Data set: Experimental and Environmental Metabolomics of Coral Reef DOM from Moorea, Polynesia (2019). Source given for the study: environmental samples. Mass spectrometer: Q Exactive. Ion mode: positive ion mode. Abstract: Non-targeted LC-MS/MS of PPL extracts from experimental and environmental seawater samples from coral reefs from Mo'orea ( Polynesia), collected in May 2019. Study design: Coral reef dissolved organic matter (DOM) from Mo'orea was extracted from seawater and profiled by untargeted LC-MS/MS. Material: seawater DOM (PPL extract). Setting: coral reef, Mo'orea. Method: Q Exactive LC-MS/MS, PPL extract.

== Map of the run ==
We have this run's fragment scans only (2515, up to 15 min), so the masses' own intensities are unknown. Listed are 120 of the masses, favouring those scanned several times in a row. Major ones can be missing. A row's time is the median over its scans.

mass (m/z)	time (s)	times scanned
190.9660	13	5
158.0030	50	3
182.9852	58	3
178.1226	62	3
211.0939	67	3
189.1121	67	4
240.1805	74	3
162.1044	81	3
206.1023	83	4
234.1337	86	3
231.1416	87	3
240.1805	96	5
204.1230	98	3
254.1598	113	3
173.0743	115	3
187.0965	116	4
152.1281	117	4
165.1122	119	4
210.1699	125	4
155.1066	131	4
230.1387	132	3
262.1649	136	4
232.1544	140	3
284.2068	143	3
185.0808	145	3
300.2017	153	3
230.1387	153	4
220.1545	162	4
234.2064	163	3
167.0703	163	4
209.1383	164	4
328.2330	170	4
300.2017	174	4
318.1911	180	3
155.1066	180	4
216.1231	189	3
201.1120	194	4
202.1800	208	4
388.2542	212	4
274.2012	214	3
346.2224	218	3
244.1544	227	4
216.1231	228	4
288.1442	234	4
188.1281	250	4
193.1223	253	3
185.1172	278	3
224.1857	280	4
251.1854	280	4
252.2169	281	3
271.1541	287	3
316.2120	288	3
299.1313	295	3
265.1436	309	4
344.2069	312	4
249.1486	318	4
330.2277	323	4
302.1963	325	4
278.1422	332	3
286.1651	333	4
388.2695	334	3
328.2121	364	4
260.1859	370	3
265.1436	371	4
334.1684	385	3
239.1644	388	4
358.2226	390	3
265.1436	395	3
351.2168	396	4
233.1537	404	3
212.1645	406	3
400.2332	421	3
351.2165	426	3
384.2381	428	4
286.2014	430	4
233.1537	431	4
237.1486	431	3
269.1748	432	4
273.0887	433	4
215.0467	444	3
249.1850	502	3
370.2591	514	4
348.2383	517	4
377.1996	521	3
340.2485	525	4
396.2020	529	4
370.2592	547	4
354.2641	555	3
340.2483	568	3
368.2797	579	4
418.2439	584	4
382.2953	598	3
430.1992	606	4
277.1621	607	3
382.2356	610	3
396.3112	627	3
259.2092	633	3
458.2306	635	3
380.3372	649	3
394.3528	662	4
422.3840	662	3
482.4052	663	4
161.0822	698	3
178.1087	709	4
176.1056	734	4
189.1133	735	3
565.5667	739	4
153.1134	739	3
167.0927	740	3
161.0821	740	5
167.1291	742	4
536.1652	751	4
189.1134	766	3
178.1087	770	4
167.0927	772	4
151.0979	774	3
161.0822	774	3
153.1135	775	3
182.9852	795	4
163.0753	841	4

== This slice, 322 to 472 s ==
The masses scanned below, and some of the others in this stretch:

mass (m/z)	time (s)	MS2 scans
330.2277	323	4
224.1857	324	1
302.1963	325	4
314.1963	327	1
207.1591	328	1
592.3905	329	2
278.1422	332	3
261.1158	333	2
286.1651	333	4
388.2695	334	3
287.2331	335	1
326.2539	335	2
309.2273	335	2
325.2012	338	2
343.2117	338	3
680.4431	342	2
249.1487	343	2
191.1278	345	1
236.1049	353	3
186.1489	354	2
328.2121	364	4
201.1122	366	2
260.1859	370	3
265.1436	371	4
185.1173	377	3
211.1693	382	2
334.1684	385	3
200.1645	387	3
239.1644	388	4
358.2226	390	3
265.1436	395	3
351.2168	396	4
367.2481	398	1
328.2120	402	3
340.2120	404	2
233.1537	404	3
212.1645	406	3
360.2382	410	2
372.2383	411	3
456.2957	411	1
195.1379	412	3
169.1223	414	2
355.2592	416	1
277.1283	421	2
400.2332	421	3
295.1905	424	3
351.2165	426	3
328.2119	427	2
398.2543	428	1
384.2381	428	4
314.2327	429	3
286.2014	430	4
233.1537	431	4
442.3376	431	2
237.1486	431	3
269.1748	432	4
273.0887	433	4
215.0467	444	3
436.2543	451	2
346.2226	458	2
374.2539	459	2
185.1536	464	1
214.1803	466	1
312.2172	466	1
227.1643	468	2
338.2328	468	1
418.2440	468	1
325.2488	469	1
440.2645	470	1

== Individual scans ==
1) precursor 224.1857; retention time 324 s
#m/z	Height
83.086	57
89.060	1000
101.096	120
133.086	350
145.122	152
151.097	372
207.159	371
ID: C10H22O4, seen as [M+NH4]+; assigned to Triethylene glycol monobutyl ether, CCCCOCCOCCOCCO. Likely class: Organooxygen compounds.
Chance of each structure for C10H22O4 [M+NH4]+: Triethylene glycol monobutyl ether, CCCCOCCOCCOCCO, p=96% | none of these, p=4%

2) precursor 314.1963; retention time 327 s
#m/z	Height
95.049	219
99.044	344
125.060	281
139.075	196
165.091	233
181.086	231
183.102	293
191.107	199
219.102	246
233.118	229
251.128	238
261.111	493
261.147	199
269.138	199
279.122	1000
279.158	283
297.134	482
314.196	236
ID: Likely formula C16H24O5 ([M+NH4]+, ion C16H28NO5+).

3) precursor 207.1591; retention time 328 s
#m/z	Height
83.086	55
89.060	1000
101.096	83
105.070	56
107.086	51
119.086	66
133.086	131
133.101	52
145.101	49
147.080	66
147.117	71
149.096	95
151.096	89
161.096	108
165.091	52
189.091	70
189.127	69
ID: Comes out with scan 1, and the two masses fit one molecule, C10H22O4, as [M+NH4]+ there and [M+H]+ here. [M+H]+ of C10H22O4; a weak lead is Triethylene glycol monobutyl ether, CCCCOCCOCCOCCO or something close to it. Likely class: Organooxygen compounds.

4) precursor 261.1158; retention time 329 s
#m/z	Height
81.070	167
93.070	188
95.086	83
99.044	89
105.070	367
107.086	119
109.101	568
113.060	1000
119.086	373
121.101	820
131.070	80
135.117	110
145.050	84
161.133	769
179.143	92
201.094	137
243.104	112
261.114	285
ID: Likely formula C12H20O4S ([M+H]+, ion C12H21O4S+).

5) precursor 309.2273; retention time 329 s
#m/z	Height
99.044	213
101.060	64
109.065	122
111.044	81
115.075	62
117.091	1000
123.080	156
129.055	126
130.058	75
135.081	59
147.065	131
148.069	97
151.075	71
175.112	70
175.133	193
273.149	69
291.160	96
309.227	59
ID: Likely formula C15H32O6 ([M+H]+, ion C15H33O6+).
Chance of each structure for C15H32O6 [M+H]+: PPG (5), CC(O)COC(C)COC(C)COC(C)COC(C)CO, p=18% | CC(O)COC(C)COCC(C)OCC(C)OCC(C)O, p=5% | CC(O)COCC(C)OC(C)COCC(C)OC(C)CO, p=4% | none of these, p=73%

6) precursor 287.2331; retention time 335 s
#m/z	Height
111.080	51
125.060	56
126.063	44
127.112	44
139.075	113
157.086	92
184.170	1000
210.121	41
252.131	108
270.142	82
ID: Likely formula C15H30N2O3 ([M+H]+, ion C15H31N2O3+). A better scan would help confirm this.
Chance of each structure for C15H30N2O3 [M+H]+: carboxymethyl-dimethyl-[3-(octanoylamino)propyl]azanium, CCCCCCCC(=O)NCCC[N+](C)(C)CC(=O)[O-], p=24% | none of these, p=76%

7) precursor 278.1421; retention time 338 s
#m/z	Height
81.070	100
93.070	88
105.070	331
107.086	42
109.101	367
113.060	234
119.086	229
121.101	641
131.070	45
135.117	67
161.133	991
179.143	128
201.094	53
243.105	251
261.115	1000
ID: Appears at about the same time as scan 4, and together they fit one molecule, C12H20O4S, as [M+H]+ there and [M+NH4]+ here. So this ion is probably C12H24NO4S+.

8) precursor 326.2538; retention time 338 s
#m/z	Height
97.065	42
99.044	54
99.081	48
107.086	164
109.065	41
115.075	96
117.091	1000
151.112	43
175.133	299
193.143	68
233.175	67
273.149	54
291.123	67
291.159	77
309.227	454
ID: Appears at about the same time as scan 5, and the two masses fit one molecule, C15H32O6, as [M+H]+ there and [M+NH4]+ here. [M+NH4]+ of C15H32O6; a weak lead is PPG (5), CC(O)COC(C)COC(C)COC(C)COC(C)CO or something close to it. Likely class: Organooxygen compounds.
Chance of each structure for C15H32O6 [M+NH4]+: PPG (5), CC(O)COC(C)COC(C)COC(C)COC(C)CO, p=32% | OCCCOCCCOCCCOCCCOCCCO, p=22% | CC(O)COCC(C)OCC(C)OCC(C)OCC(C)O (in silico), p=6% | CC(O)COC(C)COCC(C)OCC(C)OCC(C)O, p=4% | CC(O)COCC(C)OC(C)COCC(C)OC(C)CO, p=3% | none of these, p=33%

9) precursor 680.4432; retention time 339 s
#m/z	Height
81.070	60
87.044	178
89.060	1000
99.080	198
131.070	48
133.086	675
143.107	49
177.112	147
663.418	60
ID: Likely formula C30H62O15 ([M+NH4]+, ion C30H66NO15+). Likely class: Organooxygen compounds.
Chance of each structure for C30H62O15 [M+NH4]+: CCOCCOCCOCCOCCOCCOCCOCCOCCOCCOCCOCCOCCOCCOCCO, p=43% | OCCOCCOCCOCCOCCOCCOCCCCOCCOCCOCCOCCOCCOCCOCCO, p=17% | none of these, p=40%

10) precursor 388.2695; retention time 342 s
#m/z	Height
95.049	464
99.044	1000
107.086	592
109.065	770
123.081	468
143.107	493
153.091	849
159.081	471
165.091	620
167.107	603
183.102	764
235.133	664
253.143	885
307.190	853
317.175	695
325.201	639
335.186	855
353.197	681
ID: Best ion formula, uncertain: C20H38NO6+.

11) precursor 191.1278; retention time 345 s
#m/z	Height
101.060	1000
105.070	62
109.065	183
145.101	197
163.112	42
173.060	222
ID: Likely formula C9H18O4 ([M+H]+, ion C9H19O4+).
Chance of each structure for C9H18O4 [M+H]+: 1-(1-methoxypropan-2-yloxy)propan-2-yl acetate, COCC(C)OCC(C)OC(C)=O, p=11% | none of these, p=89%

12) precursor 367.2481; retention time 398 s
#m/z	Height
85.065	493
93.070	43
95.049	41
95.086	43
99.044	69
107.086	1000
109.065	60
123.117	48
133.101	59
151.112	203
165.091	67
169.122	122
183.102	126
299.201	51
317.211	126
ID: Likely formula C21H34O5 ([M+H]+, ion C21H35O5+).

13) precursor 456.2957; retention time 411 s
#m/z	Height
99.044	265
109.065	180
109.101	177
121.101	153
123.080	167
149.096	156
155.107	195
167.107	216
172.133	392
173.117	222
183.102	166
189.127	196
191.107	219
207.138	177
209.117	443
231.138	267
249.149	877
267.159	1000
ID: The ion is C24H42NO7+.

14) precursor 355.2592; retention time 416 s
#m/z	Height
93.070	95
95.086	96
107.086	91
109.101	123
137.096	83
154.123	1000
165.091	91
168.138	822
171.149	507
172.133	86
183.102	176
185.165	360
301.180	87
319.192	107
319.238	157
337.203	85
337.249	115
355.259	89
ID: Likely formula C19H34N2O4 ([M+H]+, ion C19H35N2O4+).

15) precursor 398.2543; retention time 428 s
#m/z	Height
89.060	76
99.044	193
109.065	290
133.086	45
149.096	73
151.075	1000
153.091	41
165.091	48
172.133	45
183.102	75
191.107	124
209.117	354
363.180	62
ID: The ion is C21H36NO6+. Another ion of the same compound would help confirm this.

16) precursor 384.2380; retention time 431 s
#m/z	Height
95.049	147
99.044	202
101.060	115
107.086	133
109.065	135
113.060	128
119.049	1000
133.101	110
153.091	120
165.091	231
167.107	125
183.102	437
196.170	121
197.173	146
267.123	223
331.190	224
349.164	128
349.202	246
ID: Likely formula C20H30O6 ([M+NH4]+, ion C20H34NO6+).

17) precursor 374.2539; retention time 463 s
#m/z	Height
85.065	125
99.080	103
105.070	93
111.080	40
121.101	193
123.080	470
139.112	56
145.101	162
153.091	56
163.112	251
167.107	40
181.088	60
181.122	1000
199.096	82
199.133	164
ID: Likely formula C19H32O6 ([M+NH4]+, ion C19H36NO6+).

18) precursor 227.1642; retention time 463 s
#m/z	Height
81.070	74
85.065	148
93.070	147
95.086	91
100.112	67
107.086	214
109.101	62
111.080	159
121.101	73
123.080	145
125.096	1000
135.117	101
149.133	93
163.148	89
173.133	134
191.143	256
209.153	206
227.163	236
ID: The ion is C13H23O3+.

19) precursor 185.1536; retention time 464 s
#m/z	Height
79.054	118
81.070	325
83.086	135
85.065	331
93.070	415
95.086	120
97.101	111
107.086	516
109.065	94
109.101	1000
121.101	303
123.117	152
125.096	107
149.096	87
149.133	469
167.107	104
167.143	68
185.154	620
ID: Likely formula C11H20O2 ([M+H]+, ion C11H21O2+).

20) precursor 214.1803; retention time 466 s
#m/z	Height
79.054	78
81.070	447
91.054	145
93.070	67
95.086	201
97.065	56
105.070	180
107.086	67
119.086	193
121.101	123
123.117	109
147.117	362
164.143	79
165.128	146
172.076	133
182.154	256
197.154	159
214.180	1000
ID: The ion is C12H24NO2+.

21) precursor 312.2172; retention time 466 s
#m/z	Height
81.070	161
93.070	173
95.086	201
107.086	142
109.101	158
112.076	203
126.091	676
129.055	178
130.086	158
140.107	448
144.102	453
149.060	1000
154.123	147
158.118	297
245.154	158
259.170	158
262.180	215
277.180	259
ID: The ion is C17H30NO4+.

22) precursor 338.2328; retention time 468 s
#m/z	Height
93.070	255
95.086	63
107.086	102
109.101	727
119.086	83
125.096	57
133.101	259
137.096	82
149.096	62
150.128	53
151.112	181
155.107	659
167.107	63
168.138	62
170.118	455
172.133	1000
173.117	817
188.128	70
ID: The ion is C19H32NO4+.

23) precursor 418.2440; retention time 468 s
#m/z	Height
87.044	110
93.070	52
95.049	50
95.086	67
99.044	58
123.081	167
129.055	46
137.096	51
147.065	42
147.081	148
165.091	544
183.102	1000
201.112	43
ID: Likely formula C20H32O8 ([M+NH4]+, ion C20H36NO8+).

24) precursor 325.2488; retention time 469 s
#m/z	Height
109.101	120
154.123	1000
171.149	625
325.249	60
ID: Likely formula C18H32N2O3 ([M+H]+, ion C18H33N2O3+).

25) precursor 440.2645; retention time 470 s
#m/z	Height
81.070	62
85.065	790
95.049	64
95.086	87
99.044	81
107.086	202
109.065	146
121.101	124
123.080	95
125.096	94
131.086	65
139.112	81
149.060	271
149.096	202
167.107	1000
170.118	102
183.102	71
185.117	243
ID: The ion is C23H38NO7+.

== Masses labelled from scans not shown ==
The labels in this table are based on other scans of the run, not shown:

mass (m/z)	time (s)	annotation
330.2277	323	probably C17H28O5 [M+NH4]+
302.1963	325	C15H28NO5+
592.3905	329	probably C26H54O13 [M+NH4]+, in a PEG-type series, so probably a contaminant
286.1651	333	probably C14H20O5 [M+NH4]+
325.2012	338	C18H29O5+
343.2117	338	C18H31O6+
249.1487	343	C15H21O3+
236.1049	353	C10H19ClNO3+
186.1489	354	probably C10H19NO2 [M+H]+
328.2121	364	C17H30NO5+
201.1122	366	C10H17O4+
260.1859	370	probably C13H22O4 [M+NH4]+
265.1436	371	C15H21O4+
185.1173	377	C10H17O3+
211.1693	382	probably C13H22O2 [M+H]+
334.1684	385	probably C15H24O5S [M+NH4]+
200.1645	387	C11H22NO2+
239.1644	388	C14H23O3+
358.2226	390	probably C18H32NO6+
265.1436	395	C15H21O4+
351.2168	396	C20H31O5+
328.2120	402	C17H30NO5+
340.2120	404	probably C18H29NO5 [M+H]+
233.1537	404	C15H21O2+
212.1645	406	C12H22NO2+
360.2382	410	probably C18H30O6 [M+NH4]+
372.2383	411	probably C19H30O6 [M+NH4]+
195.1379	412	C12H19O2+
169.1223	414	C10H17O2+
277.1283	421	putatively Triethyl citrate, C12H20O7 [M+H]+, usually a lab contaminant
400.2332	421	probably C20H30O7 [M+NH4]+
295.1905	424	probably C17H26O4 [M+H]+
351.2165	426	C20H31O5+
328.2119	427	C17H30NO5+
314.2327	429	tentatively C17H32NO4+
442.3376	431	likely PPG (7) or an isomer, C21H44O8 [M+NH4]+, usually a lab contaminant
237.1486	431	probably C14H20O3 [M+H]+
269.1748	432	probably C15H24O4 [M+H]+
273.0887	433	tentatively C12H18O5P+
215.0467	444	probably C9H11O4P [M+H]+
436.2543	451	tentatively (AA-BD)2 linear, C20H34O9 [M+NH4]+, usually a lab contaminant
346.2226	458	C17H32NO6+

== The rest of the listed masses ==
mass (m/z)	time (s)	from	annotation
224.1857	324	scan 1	Triethylene glycol monobutyl ether, C10H22O4 [M+NH4]+, usually a lab contaminant
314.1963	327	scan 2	probably C16H24O5 [M+NH4]+
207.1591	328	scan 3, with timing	probably [M+H]+ of the molecule that gives 224.1857 (Triethylene glycol monobutyl ether), usually a lab contaminant
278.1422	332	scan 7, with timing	probably [M+NH4]+ of the molecule that gives 261.1158 (C12H20O4S)
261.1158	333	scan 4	probably C12H20O4S [M+H]+
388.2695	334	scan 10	tentatively C20H38NO6+
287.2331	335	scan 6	probably C15H30N2O3 [M+H]+
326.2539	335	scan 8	tentatively PPG (5) or an isomer, C15H32O6 [M+NH4]+, usually a lab contaminant
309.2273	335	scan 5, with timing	probably [M+H]+ of the molecule that gives 326.2539 (tentatively PPG (5) or an isomer), usually a lab contaminant
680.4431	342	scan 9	probably C30H62O15 [M+NH4]+, in a PEG-type series, so probably a contaminant
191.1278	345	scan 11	probably C9H18O4 [M+H]+
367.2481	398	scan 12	probably C21H34O5 [M+H]+
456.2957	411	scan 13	C24H42NO7+
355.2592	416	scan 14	probably C19H34N2O4 [M+H]+
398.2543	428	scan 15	probably C21H36NO6+
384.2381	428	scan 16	probably C20H30O6 [M+NH4]+
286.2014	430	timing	probably [M+NH4]+ of the molecule that gives 269.1748 (C15H24O4)
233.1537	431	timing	probably [M+H-2H2O]+ of the molecule that gives 269.1748 (C15H24O4)
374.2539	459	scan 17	probably C19H32O6 [M+NH4]+
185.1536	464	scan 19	probably C11H20O2 [M+H]+
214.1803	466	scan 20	C12H24NO2+
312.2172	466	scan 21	C17H30NO4+
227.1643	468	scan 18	C13H23O3+
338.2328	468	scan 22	C19H32NO4+
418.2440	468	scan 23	probably C20H32O8 [M+NH4]+
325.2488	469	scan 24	probably C18H32N2O3 [M+H]+
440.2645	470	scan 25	C23H38NO7+

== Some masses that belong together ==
- At 324 s, 2 masses probably come from one molecule, Triethylene glycol monobutyl ether (C10H22O4), usually a lab contaminant: 224.1857 [M+NH4]+ and 207.1591 [M+H]+.
- At 333 s, 2 masses probably come from one molecule, C12H20O4S: 261.1158 [M+H]+ and 278.1422 [M+NH4]+.
- At 335 s, 2 masses probably come from one molecule, tentatively PPG (5) or an isomer (C15H32O6), usually a lab contaminant: 326.2539 [M+NH4]+ and 309.2273 [M+H]+.
- At 432 s, 3 masses probably come from one molecule, C15H24O4: 269.1748 [M+H]+, 286.2014 [M+NH4]+ and 233.1537 [M+H-2H2O]+.